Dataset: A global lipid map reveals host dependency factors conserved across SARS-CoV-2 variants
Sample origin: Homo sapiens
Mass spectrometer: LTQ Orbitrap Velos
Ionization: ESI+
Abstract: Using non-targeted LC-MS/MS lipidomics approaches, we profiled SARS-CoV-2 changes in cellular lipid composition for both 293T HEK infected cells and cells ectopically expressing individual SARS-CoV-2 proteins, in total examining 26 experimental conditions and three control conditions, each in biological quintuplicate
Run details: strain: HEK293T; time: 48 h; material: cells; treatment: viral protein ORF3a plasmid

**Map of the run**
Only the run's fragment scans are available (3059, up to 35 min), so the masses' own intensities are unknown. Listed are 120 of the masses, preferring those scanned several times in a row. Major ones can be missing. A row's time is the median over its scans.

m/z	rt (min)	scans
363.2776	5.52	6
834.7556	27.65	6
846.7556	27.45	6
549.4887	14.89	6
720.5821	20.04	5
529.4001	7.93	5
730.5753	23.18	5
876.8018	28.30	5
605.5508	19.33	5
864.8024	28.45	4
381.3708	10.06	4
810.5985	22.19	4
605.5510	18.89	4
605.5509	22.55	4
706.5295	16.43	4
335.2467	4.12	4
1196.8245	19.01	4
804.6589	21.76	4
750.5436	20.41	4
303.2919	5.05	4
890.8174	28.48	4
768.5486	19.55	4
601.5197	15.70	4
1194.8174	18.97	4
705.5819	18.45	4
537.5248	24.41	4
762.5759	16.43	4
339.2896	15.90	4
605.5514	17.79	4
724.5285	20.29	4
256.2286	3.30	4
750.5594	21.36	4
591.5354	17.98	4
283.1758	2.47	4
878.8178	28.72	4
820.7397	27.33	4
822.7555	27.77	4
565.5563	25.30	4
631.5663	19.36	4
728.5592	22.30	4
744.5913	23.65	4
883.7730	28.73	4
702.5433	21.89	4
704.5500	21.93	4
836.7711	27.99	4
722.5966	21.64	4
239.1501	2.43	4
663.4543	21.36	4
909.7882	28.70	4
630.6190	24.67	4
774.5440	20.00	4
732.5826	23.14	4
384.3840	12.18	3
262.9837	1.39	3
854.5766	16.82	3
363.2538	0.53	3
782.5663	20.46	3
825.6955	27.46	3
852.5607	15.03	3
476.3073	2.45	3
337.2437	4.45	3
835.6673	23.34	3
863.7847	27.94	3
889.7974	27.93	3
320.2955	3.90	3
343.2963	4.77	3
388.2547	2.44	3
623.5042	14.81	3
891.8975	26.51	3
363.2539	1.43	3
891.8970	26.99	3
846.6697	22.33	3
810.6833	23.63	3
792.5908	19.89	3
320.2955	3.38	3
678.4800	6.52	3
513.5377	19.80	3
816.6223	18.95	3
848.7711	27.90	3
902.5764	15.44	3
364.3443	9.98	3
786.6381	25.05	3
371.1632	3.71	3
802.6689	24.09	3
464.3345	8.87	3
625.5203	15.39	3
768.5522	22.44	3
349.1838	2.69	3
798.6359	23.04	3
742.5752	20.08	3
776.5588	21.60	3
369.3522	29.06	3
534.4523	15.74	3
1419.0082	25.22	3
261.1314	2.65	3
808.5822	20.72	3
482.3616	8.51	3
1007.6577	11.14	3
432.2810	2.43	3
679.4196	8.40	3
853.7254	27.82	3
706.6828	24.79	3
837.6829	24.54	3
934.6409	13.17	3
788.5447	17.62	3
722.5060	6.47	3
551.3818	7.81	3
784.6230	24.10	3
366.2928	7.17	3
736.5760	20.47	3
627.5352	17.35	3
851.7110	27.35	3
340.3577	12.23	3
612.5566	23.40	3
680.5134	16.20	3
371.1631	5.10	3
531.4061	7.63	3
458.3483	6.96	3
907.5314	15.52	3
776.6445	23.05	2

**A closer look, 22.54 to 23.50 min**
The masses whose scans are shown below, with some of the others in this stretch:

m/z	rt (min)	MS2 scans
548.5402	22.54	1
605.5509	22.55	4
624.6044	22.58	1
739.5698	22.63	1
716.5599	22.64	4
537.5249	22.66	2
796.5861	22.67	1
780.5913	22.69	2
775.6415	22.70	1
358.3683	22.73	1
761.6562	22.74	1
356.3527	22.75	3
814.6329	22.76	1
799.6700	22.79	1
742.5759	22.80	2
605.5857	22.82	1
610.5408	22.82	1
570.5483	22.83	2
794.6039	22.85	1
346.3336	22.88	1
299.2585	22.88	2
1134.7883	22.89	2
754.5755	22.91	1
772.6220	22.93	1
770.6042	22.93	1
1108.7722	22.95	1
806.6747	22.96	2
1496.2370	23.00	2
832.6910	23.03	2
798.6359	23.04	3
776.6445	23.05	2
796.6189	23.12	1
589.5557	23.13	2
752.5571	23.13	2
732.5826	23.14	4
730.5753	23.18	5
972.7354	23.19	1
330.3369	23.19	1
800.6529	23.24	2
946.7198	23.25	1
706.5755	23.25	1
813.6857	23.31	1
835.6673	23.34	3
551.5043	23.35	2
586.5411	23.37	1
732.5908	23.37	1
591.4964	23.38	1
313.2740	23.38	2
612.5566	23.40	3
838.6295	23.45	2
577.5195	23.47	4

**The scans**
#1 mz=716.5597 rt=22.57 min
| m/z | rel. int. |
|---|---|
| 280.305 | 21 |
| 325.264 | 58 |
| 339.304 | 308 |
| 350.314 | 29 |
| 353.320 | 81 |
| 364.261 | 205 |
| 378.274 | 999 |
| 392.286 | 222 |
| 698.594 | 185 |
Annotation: Tentative composition C40H79NO7P+. This scan alone may not settle the call.

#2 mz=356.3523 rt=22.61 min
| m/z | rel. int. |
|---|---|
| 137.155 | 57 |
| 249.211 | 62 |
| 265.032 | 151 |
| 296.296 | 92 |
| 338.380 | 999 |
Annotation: The ion is C22H46NO2+. Much of the strong signal is not assigned to this ion.

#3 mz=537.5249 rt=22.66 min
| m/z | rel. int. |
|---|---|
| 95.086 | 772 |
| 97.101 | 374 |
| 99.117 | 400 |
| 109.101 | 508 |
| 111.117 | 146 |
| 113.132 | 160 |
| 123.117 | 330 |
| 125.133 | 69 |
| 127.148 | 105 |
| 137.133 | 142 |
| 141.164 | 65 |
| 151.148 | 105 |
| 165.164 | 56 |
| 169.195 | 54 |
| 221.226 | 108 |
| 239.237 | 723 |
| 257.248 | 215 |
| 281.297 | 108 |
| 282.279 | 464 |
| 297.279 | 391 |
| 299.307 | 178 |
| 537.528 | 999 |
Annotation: Fragments with one fitting formula: 123.117 C9H15+, 109.101 C8H13+, 99.117 C7H15+, 97.101 C7H13+, 95.086 C7H11+. Ranked ion formulas (unconfirmed): C35H69O3+, score 0.78. The first would be C35H68O3 as [M+H]+.

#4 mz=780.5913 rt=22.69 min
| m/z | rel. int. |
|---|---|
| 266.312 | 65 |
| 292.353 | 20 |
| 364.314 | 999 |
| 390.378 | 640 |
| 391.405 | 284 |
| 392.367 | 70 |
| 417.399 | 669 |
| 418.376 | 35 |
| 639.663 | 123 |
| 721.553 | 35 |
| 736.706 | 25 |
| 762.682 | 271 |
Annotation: Probably PE 40:3, C45H84NO8P, as [M+H-H2O]+.

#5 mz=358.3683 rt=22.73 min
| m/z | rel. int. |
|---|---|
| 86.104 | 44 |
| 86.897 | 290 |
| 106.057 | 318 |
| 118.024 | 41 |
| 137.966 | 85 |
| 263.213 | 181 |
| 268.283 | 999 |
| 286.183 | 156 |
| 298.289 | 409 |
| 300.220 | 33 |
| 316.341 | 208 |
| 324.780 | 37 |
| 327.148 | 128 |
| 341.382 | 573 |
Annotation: The ion is C22H48NO2+.

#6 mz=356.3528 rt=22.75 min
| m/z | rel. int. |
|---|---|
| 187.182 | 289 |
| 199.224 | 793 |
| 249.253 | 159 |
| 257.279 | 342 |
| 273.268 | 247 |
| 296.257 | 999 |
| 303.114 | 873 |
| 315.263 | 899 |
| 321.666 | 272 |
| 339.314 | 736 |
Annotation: The ion is C22H46NO2+. Much of the strong signal is not assigned to this ion.

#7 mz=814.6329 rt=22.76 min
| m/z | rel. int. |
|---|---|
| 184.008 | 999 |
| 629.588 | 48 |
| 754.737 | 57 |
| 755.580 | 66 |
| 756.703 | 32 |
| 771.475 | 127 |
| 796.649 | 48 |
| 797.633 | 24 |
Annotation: Tentative composition C46H89NO8P+.

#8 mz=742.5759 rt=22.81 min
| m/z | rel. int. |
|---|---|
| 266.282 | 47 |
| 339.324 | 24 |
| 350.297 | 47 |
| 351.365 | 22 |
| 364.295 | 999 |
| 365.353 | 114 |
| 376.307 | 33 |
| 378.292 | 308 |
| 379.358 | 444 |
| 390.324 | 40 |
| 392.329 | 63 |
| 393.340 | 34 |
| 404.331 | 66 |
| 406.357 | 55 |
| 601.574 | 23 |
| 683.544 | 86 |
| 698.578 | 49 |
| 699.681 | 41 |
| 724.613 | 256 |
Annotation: Tentative composition C42H81NO7P+. This scan alone may not settle the call.

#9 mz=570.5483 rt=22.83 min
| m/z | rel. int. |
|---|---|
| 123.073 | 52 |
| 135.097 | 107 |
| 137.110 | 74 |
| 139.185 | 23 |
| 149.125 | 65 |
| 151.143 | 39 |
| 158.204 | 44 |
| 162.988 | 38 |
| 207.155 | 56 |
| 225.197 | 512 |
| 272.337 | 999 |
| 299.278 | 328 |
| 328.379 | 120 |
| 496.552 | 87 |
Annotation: Tentative composition C35H72NO4+. This scan alone may not settle the call. Much of the strong signal is not assigned to this ion.

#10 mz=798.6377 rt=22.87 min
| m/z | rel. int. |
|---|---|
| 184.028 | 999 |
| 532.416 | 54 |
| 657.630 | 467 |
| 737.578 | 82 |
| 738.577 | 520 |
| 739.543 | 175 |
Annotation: Tentative composition C46H89NO7P+.

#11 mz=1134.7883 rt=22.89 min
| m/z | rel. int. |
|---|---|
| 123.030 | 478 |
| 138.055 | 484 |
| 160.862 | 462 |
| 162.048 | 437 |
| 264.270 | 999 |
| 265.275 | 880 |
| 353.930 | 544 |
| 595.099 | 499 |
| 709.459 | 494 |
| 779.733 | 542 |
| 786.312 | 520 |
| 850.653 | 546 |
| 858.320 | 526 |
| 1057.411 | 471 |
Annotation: Assigned ions: 138.055 C7H8NO2+, 123.030 C3H7O5+. Tentative composition C60H112NO18+.

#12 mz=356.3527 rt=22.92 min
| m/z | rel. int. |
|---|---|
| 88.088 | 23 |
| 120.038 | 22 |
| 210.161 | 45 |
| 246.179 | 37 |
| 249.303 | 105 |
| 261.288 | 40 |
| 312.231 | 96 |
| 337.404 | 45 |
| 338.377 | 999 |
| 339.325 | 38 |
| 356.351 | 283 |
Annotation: The ion is C22H46NO2+. Much of the strong signal is not assigned to this ion.

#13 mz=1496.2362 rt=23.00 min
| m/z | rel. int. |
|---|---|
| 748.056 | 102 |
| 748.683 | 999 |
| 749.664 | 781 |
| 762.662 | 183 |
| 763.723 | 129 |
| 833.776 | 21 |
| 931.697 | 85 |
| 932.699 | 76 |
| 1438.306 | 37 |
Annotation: Tentative composition C84H173N2O14P2+. This ion alone may not settle the call. Much of the strong signal is not assigned to this ion.

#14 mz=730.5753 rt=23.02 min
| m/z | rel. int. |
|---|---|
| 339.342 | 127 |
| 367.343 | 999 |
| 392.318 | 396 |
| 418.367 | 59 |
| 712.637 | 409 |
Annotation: Tentative composition C41H81NO7P+. This scan alone may not settle the call.

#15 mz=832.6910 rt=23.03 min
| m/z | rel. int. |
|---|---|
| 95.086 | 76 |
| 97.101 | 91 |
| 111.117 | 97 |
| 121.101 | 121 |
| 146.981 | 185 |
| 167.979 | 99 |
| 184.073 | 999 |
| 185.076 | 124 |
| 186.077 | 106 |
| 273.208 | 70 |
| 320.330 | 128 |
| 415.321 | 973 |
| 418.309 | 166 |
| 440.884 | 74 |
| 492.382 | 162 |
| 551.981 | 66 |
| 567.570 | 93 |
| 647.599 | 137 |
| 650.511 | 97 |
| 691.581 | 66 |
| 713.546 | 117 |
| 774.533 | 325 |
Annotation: Fragments with one fitting formula: 121.101 C9H13+, 111.117 C8H15+, 97.101 C7H13+, 95.086 C7H11+.

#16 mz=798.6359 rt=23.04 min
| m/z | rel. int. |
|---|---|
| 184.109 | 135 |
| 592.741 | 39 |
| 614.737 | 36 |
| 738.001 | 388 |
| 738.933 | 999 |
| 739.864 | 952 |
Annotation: Tentative composition C46H89NO7P+. This scan alone may not settle the call. Much of the strong signal is not assigned to this ion.

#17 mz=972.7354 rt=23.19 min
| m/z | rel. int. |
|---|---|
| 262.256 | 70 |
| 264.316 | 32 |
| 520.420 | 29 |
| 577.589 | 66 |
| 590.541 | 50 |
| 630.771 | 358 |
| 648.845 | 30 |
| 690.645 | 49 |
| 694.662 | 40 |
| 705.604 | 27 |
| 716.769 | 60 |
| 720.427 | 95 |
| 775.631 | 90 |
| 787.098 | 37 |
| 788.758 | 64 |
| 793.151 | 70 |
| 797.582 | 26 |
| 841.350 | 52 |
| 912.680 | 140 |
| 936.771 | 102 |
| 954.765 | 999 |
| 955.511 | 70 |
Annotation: Tentative composition C54H102NO13+. This scan alone may not settle the call.

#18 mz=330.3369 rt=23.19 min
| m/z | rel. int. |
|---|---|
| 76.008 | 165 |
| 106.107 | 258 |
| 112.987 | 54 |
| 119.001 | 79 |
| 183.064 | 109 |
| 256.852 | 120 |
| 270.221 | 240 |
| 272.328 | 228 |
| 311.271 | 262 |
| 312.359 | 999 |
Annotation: Tentative composition C20H44NO2+. Much of the strong signal is not assigned to this ion.

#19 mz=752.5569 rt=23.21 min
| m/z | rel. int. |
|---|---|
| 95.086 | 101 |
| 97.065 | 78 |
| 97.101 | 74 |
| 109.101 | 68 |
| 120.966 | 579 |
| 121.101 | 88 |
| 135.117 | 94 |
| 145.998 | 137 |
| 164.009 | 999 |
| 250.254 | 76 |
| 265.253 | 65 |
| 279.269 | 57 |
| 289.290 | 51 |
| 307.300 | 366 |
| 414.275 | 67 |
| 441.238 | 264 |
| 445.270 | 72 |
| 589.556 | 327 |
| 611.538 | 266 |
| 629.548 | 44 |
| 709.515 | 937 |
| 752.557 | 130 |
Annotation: Losses from the precursor: C2H8NO4P to 611.538. Ion C41H80NNaO7P+, likely [M+Na]+ of C41H80NO7P; structure open. This scan alone may not settle the call.

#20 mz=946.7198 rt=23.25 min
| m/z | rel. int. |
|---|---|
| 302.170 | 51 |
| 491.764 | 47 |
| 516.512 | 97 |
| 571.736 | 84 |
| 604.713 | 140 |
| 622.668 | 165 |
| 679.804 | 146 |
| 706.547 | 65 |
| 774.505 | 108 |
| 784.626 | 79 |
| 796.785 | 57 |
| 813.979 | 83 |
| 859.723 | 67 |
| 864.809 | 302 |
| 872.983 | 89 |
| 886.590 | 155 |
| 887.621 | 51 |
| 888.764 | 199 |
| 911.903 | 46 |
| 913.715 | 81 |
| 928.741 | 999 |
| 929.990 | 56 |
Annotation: Tentative composition C52H100NO13+. This scan alone may not settle the call.

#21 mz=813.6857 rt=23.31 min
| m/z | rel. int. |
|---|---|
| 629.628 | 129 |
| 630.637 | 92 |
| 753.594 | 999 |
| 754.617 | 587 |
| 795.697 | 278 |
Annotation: Tentative composition C47H94N2O6P+. This scan alone may not settle the call. Much of the strong signal is not assigned to this ion.

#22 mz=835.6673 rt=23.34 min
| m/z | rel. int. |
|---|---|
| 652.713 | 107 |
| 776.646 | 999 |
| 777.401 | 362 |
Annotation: Tentative composition C47H93N2NaO6P+. This ion alone may not settle the call.

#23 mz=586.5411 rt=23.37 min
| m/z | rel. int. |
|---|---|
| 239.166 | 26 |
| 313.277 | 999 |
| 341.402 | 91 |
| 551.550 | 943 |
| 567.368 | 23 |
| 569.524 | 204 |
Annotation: The ion is C35H72NO5+. Much of the strong signal is not assigned to this ion.

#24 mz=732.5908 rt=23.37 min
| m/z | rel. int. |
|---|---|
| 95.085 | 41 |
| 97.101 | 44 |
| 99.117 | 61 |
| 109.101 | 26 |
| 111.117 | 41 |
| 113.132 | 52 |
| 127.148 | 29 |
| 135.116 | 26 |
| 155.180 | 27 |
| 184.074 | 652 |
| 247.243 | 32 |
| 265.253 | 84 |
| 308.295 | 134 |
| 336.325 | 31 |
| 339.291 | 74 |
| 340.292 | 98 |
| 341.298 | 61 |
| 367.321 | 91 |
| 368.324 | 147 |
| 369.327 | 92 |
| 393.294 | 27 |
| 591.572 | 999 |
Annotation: Losses from the precursor: C2H8NO4P to 591.572. Tentative composition C41H83NO7P+. Class: Glycerophospholipids.

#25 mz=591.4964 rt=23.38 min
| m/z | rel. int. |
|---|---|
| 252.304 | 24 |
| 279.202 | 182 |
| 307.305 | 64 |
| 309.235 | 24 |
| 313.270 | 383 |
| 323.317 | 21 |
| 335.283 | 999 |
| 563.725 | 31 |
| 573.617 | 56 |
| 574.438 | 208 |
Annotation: The ion is C35H68NaO5+. This ion alone may not settle the call.

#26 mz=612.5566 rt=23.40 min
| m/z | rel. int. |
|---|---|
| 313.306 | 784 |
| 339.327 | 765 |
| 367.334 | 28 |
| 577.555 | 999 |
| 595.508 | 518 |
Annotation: Tentative composition C37H74NO5+. Much of the strong signal is not assigned to this ion.

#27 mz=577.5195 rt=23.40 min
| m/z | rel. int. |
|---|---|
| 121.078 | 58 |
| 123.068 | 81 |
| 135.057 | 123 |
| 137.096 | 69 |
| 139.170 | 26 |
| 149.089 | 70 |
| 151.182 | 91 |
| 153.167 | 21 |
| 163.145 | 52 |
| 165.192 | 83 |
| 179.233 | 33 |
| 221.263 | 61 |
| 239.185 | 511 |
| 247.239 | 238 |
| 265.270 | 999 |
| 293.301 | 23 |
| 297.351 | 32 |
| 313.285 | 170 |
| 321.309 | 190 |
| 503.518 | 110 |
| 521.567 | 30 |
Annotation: Losses from the precursor: C2H2O3 to 503.518. The ion is C37H69O4+. This scan alone may not settle the call. Much of the strong signal is not assigned to this ion.

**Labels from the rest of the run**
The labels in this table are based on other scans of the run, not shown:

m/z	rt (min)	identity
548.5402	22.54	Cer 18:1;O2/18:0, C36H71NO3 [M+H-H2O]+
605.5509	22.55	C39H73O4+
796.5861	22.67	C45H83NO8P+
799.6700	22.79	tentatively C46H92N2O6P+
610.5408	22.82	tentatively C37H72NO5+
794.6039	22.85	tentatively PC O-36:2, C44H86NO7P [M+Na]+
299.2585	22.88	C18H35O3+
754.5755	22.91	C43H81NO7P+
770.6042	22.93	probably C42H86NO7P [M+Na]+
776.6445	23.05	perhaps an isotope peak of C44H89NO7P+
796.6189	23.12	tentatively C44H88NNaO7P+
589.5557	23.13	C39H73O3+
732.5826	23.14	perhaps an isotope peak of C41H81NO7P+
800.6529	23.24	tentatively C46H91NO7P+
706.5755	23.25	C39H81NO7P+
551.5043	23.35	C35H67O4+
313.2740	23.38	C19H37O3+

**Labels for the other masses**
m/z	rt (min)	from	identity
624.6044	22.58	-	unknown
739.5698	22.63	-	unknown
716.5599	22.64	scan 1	tentatively C40H79NO7P+
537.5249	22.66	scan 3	unknown
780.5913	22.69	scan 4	likely PE 40:3, C45H84NO8P [M+H-H2O]+
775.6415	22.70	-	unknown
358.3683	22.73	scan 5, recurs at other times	probably C22H48NO2+ (perhaps background, or a peak's tail)
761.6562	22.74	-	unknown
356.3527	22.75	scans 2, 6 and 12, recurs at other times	probably C22H46NO2+ (the spectrum may be mixed) (perhaps background, or a peak's tail)
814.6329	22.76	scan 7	tentatively C46H89NO8P+
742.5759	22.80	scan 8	tentatively C42H81NO7P+
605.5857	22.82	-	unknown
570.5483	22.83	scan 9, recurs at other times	tentatively C35H72NO4+ (the spectrum may be mixed) (perhaps background, or a peak's tail)
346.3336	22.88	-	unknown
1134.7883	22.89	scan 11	tentatively C60H112NO18+
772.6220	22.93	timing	probably [M+H]+ of the molecule that gives 794.6039 (tentatively PC O-36:2)
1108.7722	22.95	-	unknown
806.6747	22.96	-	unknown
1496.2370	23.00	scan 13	tentatively C84H173N2O14P2+ (the spectrum may be mixed)
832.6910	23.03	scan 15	unknown
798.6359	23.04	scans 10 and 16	tentatively C46H89NO7P+
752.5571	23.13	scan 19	probably C41H80NO7P [M+Na]+
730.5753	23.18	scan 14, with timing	probably [M+H]+ of the molecule that gives 752.5571 (C41H80NO7P)
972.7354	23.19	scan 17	tentatively C54H102NO13+
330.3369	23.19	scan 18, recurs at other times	tentatively C20H44NO2+ (the spectrum may be mixed) (perhaps background, or a peak's tail)
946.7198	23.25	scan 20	tentatively C52H100NO13+
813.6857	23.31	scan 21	tentatively C47H94N2O6P+ (the spectrum may be mixed)
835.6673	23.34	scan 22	tentatively C47H93N2NaO6P+
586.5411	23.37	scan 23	probably C35H72NO5+ (the spectrum may be mixed)
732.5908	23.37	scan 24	tentatively C41H83NO7P+
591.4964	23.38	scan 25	probably C35H68NaO5+
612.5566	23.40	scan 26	tentatively C37H74NO5+ (the spectrum may be mixed)
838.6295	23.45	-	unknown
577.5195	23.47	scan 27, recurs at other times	probably C37H69O4+ (the spectrum may be mixed) (perhaps background, or a peak's tail)

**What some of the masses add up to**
- At 22.85 min, 2 masses probably come from one molecule, tentatively PC O-36:2 (C44H86NO7P): 794.6039 [M+Na]+ and 772.6220 [M+H]+.
- At 23.13 min, 2 masses probably come from one molecule, C41H80NO7P: 752.5571 [M+Na]+ and 730.5753 [M+H]+.